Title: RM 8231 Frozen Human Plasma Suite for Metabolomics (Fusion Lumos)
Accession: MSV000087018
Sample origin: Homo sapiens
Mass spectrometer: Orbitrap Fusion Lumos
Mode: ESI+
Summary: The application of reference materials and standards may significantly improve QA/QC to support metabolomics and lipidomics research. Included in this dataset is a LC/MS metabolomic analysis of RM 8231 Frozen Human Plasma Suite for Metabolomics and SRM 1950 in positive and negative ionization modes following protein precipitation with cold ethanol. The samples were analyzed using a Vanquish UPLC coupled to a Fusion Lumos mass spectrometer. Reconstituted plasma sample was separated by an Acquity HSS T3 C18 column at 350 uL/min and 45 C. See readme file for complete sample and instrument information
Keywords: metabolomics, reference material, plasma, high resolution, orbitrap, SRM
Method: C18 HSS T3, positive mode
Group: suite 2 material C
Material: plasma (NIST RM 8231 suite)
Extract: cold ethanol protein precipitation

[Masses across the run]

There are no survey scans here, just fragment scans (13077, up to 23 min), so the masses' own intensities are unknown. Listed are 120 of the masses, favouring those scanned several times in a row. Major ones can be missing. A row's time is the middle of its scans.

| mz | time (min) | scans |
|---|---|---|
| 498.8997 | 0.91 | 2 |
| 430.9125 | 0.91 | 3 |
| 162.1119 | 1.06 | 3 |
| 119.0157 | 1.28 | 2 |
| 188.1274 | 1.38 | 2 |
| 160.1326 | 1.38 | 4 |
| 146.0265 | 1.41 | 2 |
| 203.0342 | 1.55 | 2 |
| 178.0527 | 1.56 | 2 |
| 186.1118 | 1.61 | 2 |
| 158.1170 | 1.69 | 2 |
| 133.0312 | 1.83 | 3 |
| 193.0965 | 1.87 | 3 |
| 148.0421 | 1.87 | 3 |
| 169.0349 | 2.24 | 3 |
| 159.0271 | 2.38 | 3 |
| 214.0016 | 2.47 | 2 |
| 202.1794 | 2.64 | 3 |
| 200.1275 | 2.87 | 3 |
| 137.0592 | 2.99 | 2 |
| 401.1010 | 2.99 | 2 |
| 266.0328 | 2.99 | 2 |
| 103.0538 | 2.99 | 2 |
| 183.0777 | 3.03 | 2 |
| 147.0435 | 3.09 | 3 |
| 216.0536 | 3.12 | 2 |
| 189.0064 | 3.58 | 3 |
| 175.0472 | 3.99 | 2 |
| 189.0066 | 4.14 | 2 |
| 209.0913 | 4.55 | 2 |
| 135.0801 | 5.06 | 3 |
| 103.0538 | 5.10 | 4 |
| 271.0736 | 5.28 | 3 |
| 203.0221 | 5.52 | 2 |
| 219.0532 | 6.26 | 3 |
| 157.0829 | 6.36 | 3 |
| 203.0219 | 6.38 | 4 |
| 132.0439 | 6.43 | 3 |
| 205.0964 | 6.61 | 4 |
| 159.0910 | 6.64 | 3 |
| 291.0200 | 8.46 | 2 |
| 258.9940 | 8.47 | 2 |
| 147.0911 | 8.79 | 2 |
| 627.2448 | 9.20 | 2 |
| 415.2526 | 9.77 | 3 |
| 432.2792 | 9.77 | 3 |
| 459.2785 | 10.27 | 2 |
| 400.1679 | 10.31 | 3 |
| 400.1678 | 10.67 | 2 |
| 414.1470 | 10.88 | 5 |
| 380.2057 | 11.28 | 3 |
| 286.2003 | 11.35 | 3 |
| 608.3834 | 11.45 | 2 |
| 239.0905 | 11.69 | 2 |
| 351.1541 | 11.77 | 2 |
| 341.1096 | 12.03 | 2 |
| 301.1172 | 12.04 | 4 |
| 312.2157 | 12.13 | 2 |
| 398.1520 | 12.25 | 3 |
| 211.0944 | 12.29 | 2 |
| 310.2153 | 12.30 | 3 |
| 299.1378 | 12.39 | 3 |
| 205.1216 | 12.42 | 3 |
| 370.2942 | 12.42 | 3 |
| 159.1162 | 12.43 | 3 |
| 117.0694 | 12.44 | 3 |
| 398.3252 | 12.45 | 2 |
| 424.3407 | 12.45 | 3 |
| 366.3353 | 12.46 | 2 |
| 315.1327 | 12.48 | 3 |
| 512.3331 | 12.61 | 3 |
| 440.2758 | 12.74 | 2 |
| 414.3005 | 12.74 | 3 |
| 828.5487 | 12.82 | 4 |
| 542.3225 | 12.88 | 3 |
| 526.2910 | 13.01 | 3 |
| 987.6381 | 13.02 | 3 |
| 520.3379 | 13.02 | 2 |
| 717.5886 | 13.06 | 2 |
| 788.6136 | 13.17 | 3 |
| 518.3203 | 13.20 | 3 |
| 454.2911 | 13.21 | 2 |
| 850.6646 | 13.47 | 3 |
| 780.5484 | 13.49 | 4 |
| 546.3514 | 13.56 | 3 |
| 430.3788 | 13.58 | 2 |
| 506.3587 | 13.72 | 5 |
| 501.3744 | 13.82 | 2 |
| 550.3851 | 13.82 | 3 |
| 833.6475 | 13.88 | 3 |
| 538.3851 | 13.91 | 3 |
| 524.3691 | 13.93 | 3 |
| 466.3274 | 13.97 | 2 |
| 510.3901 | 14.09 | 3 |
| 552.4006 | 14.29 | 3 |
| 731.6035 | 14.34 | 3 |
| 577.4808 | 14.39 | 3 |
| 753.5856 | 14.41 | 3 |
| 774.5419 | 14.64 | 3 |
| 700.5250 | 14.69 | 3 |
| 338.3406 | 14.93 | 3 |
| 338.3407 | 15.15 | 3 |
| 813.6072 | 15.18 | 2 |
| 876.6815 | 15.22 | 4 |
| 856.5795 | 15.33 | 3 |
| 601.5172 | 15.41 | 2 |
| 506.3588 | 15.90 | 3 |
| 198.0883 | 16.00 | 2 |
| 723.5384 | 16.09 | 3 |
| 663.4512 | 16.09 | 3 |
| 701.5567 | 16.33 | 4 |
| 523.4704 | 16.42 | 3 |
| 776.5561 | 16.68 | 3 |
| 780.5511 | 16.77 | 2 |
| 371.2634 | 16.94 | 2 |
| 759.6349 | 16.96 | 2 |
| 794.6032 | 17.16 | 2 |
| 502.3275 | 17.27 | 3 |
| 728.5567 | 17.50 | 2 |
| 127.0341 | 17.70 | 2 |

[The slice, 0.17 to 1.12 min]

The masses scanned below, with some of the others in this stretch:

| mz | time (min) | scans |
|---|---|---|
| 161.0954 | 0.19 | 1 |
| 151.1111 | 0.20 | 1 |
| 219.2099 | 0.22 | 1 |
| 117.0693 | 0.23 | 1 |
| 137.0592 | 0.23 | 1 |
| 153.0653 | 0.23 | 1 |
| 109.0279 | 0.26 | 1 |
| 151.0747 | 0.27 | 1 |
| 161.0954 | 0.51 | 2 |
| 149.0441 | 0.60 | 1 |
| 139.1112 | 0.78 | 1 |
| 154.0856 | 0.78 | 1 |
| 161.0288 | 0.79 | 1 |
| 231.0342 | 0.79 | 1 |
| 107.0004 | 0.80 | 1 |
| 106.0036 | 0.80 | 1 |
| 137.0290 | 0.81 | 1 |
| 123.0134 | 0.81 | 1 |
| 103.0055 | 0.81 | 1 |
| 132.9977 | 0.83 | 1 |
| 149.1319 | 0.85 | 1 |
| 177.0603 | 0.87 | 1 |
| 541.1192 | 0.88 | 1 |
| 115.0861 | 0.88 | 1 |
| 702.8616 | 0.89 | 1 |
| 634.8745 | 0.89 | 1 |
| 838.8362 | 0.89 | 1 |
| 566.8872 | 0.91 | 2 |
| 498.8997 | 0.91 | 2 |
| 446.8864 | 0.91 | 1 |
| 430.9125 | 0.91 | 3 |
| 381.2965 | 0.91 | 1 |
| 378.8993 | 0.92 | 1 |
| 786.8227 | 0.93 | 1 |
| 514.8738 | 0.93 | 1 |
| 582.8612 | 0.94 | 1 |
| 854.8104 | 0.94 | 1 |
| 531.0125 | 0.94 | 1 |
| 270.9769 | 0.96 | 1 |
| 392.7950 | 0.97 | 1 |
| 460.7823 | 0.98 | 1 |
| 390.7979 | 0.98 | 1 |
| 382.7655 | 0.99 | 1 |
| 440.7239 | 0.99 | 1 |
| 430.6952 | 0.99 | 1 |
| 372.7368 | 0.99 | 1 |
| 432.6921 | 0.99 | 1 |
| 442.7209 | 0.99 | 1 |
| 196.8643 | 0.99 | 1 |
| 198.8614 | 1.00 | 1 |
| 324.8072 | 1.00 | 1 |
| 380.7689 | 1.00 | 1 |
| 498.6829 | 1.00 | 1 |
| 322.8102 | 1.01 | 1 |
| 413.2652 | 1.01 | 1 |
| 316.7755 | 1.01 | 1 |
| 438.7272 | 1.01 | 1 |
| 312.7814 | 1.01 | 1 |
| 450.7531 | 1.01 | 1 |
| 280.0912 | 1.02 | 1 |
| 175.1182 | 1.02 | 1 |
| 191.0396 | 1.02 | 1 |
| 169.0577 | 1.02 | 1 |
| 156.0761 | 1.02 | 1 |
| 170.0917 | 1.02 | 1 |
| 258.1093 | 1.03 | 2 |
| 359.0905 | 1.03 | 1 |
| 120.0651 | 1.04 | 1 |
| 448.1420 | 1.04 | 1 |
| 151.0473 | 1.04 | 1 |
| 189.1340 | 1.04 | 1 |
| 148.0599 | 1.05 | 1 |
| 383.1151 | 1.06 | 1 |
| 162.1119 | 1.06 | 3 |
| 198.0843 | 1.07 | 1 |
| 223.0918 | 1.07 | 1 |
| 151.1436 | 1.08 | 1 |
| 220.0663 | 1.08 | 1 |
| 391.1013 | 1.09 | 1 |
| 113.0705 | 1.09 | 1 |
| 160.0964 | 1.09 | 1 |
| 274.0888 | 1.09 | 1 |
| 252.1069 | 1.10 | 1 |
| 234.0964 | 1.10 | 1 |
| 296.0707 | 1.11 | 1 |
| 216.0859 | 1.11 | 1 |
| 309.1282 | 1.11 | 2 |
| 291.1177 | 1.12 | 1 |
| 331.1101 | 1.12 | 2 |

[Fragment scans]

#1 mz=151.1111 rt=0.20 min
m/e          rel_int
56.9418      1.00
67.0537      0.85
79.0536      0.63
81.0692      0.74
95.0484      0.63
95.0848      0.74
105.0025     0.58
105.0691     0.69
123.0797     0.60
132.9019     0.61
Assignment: Neutral losses: C2H4 to 123.0797, C2H6O to 105.0691, C4H8 to 95.0484. Composition C10H15O+; not identified further.

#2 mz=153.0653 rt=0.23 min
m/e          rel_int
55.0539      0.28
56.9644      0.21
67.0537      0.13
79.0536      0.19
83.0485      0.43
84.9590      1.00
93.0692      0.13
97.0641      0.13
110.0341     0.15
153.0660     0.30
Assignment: Tentative composition C7H9N2O2+. This spectrum alone may not be enough to confirm it.

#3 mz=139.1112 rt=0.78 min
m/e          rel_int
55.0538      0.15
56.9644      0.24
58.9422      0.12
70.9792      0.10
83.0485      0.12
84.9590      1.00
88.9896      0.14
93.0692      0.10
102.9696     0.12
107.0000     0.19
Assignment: Neutral losses: C4H8 to 83.0485. Tentative composition C9H15O+. This spectrum alone may not be enough to confirm it. Some main peaks are unassigned, so the spectrum may be mixed.

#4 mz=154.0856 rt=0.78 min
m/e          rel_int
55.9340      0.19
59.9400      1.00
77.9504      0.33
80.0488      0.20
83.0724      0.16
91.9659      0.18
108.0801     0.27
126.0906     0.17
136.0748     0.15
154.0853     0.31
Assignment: Neutral losses: H2O to 136.0748, CO to 126.0906, CH2O2 to 108.0801. Composition C8H12NO2+; not identified further.

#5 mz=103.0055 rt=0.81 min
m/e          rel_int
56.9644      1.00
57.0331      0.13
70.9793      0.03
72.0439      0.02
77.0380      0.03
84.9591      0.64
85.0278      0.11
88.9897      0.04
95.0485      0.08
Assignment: Reads as inorganic or metal-containing ion.

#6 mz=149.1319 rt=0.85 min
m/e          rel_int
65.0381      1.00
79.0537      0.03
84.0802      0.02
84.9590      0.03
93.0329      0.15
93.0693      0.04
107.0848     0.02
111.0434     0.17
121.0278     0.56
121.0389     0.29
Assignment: Tentative composition C11H17+. This spectrum alone may not be enough to confirm it.

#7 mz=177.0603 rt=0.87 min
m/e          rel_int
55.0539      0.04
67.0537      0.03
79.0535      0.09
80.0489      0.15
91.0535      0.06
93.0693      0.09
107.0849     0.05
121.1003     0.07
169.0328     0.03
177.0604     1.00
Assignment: No confident formula. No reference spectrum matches.

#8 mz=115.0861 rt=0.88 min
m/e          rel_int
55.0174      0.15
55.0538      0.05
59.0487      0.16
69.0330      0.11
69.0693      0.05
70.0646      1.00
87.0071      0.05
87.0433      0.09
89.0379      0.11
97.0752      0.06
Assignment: Neutral losses: CH3NO to 70.0646. Likely formula C5H10N2O ([M+H]+, ion C5H11N2O+). Class: Carboxylic acids and derivatives.
Structure candidates, most likely first: 3-aminopiperidin-2-one, NC1CCCNC1=O as [M+H]+, p=37%; prolinamide, NC(=O)C1CCCN1 as [M+H]+, p=6%; Ornithine, NCCCC(N)C(=O)O as [M+H-H2O]+, p=5%; none of these, p=52%

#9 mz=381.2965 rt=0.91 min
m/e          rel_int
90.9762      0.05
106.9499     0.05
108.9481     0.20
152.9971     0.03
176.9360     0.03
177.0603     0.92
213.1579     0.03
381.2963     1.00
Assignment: Composition C21H42NaO4+; not identified further. Another ion of the same compound would help confirm this. Some main peaks are unassigned, so the spectrum may be mixed.

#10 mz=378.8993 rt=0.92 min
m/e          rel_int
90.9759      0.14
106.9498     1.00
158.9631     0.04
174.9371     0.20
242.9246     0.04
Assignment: Reads as inorganic or metal-containing ion.

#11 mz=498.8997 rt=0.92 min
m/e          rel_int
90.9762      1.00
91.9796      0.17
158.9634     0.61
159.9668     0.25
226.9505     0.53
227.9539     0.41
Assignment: Reads as salt cluster ion.

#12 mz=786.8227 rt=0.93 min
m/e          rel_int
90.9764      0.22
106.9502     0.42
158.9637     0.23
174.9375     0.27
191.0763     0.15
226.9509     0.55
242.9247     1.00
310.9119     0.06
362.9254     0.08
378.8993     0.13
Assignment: Probably not a sample metabolite as such: salt cluster ion, C11H7O18F6Na9K+.

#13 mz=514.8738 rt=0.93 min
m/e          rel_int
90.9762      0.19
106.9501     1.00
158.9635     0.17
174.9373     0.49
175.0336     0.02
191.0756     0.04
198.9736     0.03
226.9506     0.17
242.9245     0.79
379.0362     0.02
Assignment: Reads as inorganic or metal-containing ion.

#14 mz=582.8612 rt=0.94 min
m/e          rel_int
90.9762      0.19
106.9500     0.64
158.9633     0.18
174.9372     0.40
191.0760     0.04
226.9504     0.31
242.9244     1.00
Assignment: Reads as inorganic or metal-containing ion.

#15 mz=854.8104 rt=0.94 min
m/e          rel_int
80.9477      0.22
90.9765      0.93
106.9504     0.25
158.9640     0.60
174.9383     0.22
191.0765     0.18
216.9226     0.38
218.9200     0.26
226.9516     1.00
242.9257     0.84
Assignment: Probably not a sample metabolite as such: salt cluster ion, C12H12O24Na12K+.

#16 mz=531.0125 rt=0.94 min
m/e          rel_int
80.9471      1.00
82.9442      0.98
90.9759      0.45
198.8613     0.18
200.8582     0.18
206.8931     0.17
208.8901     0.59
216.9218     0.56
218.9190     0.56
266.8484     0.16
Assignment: Reads as inorganic or metal-containing ion.

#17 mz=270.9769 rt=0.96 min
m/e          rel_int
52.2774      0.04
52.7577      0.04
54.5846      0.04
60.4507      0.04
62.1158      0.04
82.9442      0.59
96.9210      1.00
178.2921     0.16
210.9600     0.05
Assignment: Reads as inorganic or metal-containing ion. A better scan would help confirm this.

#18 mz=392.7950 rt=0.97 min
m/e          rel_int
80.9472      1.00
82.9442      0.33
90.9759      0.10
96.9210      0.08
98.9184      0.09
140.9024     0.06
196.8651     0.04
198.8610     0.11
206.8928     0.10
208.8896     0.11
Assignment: Reads as inorganic or metal-containing ion.

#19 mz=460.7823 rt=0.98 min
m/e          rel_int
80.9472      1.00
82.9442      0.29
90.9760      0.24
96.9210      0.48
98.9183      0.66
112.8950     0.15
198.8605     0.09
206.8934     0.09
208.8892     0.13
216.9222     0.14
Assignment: Reads as inorganic or metal-containing ion.

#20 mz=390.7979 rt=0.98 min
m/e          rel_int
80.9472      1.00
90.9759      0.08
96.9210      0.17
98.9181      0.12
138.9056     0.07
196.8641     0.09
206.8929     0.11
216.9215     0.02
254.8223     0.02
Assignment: Reads as inorganic or metal-containing ion.

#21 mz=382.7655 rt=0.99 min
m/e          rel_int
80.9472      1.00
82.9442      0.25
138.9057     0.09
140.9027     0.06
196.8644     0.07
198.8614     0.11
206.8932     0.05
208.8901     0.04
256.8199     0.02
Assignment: Reads as inorganic or metal-containing ion.

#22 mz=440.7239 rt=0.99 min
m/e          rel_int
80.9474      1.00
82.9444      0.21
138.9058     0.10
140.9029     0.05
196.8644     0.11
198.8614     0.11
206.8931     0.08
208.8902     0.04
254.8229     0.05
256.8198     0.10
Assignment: Reads as inorganic or metal-containing ion.

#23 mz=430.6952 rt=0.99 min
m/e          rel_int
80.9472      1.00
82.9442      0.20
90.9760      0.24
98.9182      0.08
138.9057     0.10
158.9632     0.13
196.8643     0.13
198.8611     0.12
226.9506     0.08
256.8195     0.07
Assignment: Reads as inorganic or metal-containing ion.

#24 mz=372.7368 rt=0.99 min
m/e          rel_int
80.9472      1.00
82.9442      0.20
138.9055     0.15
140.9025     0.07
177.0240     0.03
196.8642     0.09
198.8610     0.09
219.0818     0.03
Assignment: Reads as inorganic or metal-containing ion.

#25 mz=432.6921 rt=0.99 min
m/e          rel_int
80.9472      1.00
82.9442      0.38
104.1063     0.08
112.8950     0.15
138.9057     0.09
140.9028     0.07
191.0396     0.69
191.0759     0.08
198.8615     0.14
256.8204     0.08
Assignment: Reads as inorganic or metal-containing ion.

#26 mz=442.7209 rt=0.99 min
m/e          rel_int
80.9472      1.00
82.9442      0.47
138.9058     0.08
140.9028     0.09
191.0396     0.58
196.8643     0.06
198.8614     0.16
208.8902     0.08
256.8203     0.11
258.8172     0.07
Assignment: Reads as inorganic or metal-containing ion.

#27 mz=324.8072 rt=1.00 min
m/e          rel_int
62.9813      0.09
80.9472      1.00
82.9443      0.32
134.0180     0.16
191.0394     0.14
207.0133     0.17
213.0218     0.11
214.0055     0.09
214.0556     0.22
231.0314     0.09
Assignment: Reads as inorganic or metal-containing ion. A better scan would help confirm this.

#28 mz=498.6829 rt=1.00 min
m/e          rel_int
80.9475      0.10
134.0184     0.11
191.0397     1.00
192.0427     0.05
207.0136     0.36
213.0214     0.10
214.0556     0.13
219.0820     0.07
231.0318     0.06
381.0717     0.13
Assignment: Reads as inorganic or metal-containing ion. A better scan would help confirm this.

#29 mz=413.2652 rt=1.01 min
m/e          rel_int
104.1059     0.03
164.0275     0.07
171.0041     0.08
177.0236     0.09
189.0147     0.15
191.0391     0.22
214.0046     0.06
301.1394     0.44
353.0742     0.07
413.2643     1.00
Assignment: Tentatively Diisooctyl phthalate, CC(C)CCCCCOC(=O)c1ccccc1C(=O)OCCCCCC(C)C or a related isomer (C24H38O4, [M+Na]+). Class: Benzene and substituted derivatives.

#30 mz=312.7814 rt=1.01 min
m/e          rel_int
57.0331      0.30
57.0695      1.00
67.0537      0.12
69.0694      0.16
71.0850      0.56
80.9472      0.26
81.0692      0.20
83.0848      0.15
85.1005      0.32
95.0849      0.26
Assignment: Probably not a sample metabolite as such: salt cluster ion, Cl5Na6+. A better scan would help confirm this.

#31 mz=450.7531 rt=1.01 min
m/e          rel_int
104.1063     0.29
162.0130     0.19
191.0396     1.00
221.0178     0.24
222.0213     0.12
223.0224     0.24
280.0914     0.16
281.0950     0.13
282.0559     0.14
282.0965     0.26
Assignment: Reads as inorganic or metal-containing ion. A better scan would help confirm this.

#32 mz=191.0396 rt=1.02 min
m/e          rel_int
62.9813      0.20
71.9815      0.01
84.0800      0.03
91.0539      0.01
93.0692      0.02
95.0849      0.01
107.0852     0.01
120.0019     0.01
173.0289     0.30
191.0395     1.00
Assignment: Neutral losses: H2O to 173.0289. No confident formula. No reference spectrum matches.

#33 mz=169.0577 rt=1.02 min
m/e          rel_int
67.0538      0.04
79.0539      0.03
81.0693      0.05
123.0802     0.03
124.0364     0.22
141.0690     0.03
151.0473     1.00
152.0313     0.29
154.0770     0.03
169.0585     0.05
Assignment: Glutamine, NC(=O)CCC(N)C(=O)O; C5H10N2O3, [M+Na]+. No standard was run. Class: Carboxylic acids and derivatives.
Structure candidates for C5H10N2O3 [M+Na]+, most likely first: Glutamine, NC(=O)CCC(N)C(=O)O, p=91%; none of these, p=9%

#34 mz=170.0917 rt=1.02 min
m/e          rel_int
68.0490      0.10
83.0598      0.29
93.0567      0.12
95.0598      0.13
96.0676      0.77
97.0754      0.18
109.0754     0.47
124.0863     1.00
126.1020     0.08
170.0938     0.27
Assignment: Neutral losses: CH2O2 to 124.0863, C2H5NO2 to 95.0598. Tentatively 3-methylhistidine, Cn1cncc1CC(N)C(=O)O (C7H11N3O2, [M+H]+).
Structure candidates for C7H11N3O2 [M+H]+, most likely first: 3-methylhistidine, Cn1cncc1CC(N)C(=O)O, p=52%; 1-Methyl-L-histidine, Cn1cnc(CC(N)C(=O)O)c1, p=39%; none of these, p=9%

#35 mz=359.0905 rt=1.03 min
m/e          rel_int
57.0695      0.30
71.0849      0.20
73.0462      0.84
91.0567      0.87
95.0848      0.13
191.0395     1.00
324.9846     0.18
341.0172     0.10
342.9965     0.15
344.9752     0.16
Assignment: Reads as siloxane background ion.

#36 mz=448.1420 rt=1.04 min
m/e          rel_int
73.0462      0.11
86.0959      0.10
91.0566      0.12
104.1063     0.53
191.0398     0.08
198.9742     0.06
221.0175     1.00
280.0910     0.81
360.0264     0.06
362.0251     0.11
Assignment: Low-mass fragments fit 104.1063 C5H14NO+, 86.0959 C5H12N+. Possible markers: 104.1063 (choline). No confident formula. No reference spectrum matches.

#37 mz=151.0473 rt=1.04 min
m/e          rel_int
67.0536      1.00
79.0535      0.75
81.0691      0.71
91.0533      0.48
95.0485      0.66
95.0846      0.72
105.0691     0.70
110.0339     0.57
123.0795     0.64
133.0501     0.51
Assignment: Composition C5H8N2NaO2+; not identified further. Another ion of the same compound would help confirm this.

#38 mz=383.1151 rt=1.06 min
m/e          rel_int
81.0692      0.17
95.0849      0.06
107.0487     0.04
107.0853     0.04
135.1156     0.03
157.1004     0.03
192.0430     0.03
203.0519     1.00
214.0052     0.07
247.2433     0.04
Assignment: Neutral losses: C6H12O6 to 203.0519. Low-mass fragments fit 95.0849 C7H11+, 81.0692 C6H9+. No confident formula. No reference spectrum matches.

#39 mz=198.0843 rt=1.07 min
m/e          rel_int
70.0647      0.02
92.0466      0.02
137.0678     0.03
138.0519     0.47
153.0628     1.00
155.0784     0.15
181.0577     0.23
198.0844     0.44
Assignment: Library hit: Citrulline; C6H13N3O3; [M+Na]+; NC(=O)NCCCC(N)C(=O)O.

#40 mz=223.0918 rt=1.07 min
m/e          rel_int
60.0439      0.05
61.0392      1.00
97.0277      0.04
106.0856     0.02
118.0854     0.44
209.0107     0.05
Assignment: Neutral losses: C6H10O5 to 61.0392. Tentatively NC(=O)NC1OC(CO)C(O)C(O)C1O (C7H14N2O6, [M+H]+). Class: Organooxygen compounds.
Structure candidates for C7H14N2O6 [M+H]+, most likely first: NC(=O)NC1OC(CO)C(O)C(O)C1O, p=68%; N=C(N)OC1OC(CO)C(O)C(O)C1O (in silico), p=3%; none of these, p=29%

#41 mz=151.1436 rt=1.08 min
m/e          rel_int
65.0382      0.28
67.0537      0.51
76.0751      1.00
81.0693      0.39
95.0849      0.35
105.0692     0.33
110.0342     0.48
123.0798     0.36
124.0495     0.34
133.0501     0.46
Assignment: Composition C6H19N2O2+; not identified further. A better scan would help confirm this.

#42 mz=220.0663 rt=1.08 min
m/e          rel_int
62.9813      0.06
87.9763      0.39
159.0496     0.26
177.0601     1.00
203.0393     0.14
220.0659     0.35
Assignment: Appears at about the same time as scan 39, and the two masses fit one molecule, C6H13N3O3, as [M+Na]+ there and [M+2Na-H]+ here. Without that clue: Neutral losses: NH3 to 203.0393, HNCO to 177.0601. No confident formula. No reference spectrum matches.

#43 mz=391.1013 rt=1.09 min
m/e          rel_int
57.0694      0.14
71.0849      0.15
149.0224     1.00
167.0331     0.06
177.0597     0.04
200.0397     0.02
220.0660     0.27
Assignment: Low-mass fragments fit 71.0849 C5H11+, 57.0694 C4H9+. No confident formula. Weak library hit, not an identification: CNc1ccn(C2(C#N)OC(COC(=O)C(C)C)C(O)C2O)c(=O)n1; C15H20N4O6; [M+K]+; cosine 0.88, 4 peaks.

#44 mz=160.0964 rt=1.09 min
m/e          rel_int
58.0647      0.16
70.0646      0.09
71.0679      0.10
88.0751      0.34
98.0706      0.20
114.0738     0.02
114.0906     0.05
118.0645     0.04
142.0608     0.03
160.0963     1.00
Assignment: Neutral losses: CH2O2 to 114.0906. Tentatively Betonicine, C[N+]1(C)CC(O)CC1C(=O)[O-] (C7H13NO3, [M+H]+).
Structure candidates for C7H13NO3 [M+H]+, most likely first: Betonicine, C[N+]1(C)CC(O)CC1C(=O)[O-], p=64%; none of these, p=36%

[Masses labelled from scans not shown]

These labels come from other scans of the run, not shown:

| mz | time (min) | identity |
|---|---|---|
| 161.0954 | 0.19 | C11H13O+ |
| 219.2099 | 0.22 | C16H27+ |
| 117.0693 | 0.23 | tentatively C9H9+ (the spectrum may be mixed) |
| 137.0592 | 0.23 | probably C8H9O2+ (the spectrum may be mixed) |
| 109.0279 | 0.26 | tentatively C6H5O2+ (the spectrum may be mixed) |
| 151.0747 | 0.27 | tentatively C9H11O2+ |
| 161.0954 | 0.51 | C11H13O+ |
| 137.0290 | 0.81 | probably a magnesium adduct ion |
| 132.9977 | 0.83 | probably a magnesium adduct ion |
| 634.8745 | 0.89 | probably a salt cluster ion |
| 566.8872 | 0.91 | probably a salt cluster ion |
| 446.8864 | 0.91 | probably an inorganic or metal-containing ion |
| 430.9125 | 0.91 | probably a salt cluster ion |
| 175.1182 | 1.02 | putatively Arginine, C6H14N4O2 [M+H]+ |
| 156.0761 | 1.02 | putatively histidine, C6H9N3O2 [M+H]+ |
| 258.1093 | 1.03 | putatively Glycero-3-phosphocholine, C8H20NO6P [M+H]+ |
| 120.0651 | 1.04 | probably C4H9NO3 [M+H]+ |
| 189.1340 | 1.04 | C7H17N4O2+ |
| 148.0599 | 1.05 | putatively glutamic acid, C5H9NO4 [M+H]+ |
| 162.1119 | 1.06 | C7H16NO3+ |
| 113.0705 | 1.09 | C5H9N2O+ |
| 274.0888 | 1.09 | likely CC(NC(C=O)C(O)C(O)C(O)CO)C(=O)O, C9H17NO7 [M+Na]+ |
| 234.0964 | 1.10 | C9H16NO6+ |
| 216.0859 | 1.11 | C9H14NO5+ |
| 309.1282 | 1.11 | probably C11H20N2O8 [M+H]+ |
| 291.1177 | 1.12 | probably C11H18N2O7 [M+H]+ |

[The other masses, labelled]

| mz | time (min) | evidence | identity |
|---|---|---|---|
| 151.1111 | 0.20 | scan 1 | C10H15O+ |
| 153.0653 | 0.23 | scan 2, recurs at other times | tentatively C7H9N2O2+ (perhaps background, or a peak's tail) |
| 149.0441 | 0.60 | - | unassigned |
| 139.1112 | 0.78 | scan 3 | tentatively C9H15O+ (the spectrum may be mixed) |
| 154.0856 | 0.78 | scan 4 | probably C8H12NO2+ |
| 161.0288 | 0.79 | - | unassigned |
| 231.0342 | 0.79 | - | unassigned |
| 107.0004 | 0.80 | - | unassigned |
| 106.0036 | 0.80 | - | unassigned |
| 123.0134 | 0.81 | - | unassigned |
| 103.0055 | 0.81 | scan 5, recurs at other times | probably an inorganic or metal-containing ion (perhaps background, or a peak's tail) |
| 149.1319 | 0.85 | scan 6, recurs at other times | tentatively C11H17+ (perhaps background, or a peak's tail) |
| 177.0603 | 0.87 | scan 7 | unassigned |
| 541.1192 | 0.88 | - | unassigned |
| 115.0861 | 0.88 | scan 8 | probably C5H10N2O [M+H]+ |
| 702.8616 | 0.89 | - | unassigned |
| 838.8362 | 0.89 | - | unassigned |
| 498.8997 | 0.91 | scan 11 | probably a salt cluster ion |
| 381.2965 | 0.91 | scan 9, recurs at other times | probably C21H42NaO4+ (the spectrum may be mixed) (perhaps background, or a peak's tail) |
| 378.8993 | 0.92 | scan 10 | probably an inorganic or metal-containing ion |
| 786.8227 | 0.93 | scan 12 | probably a salt cluster ion |
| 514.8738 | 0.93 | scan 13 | probably an inorganic or metal-containing ion |
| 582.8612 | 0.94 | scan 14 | probably an inorganic or metal-containing ion |
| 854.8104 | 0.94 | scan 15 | probably a salt cluster ion |
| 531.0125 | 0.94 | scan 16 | probably an inorganic or metal-containing ion |
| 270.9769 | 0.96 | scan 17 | probably an inorganic or metal-containing ion |
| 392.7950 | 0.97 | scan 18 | probably an inorganic or metal-containing ion |
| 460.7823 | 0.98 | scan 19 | probably an inorganic or metal-containing ion |
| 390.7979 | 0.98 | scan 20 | probably an inorganic or metal-containing ion |
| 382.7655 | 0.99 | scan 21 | probably an inorganic or metal-containing ion |
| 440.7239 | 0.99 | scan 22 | probably an inorganic or metal-containing ion |
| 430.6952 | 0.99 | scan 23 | probably an inorganic or metal-containing ion |
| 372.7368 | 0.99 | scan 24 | probably an inorganic or metal-containing ion |
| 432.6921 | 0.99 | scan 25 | probably an inorganic or metal-containing ion |
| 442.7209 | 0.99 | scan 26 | probably an inorganic or metal-containing ion |
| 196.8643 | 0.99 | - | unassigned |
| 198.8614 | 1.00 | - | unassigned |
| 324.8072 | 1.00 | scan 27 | probably an inorganic or metal-containing ion |
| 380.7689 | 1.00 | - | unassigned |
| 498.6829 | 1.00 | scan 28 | probably an inorganic or metal-containing ion |
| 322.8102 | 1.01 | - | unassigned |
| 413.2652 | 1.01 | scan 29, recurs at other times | tentatively Diisooctyl phthalate or an isomer, C24H38O4 [M+Na]+, usually a lab contaminant (perhaps background, or a peak's tail) |
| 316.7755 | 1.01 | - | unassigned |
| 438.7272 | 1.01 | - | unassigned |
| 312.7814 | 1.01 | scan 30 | probably a salt cluster ion |
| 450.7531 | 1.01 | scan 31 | probably an inorganic or metal-containing ion |
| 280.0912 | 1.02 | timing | probably [M+Na]+ of the molecule that gives 258.1093 (putatively Glycero-3-phosphocholine) |
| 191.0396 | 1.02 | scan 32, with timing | probably [M+2Na-H]+ of the molecule that gives 169.0577 (Glutamine) |
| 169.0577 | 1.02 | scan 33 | Glutamine, C5H10N2O3 [M+Na]+ |
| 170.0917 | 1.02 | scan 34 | tentatively 3-methylhistidine, C7H11N3O2 [M+H]+ |
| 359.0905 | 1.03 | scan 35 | probably a siloxane background ion |
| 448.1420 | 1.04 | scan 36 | unassigned |
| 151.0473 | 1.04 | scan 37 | probably C5H8N2NaO2+ |
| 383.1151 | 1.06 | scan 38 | unassigned |
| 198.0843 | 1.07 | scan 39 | putatively Citrulline, C6H13N3O3 [M+Na]+ |
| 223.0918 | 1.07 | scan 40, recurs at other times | tentatively NC(=O)NC1OC(CO)C(O)C(O)C1O, C7H14N2O6 [M+H]+ (perhaps background, or a peak's tail) |
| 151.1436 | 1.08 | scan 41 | probably C6H19N2O2+ |
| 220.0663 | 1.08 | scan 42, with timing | probably [M+2Na-H]+ of the molecule that gives 198.0843 (putatively Citrulline) |
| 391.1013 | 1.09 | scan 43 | unassigned |
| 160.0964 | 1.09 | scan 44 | tentatively Betonicine, C7H13NO3 [M+H]+ |
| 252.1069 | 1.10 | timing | probably [M+H]+ of the molecule that gives 274.0888 (likely CC(NC(C=O)C(O)C(O)C(O)CO)C(=O)O) |
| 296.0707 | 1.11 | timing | probably [M+2Na-H]+ of the molecule that gives 274.0888 (likely CC(NC(C=O)C(O)C(O)C(O)CO)C(=O)O) |
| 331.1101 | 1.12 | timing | probably [M+Na]+ of the molecule that gives 309.1282 (C11H20N2O8) |

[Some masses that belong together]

- At 1.02 min, 2 masses probably come from one molecule, Glutamine (C5H10N2O3): 169.0577 [M+Na]+ and 191.0396 [M+2Na-H]+.
- At 1.03 min, 2 masses probably come from one molecule, putatively Glycero-3-phosphocholine (C8H20NO6P): 258.1093 [M+H]+ and 280.0912 [M+Na]+.
- At 1.07 min, 2 masses probably come from one molecule, putatively Citrulline (C6H13N3O3): 198.0843 [M+Na]+ and 220.0663 [M+2Na-H]+.
- At 1.09 min, 3 masses probably come from one molecule, likely CC(NC(C=O)C(O)C(O)C(O)CO)C(=O)O (C9H17NO7): 274.0888 [M+Na]+, 252.1069 [M+H]+ and 296.0707 [M+2Na-H]+.
- At 1.11 min, 2 masses probably come from one molecule, C11H20N2O8: 309.1282 [M+H]+ and 331.1101 [M+Na]+.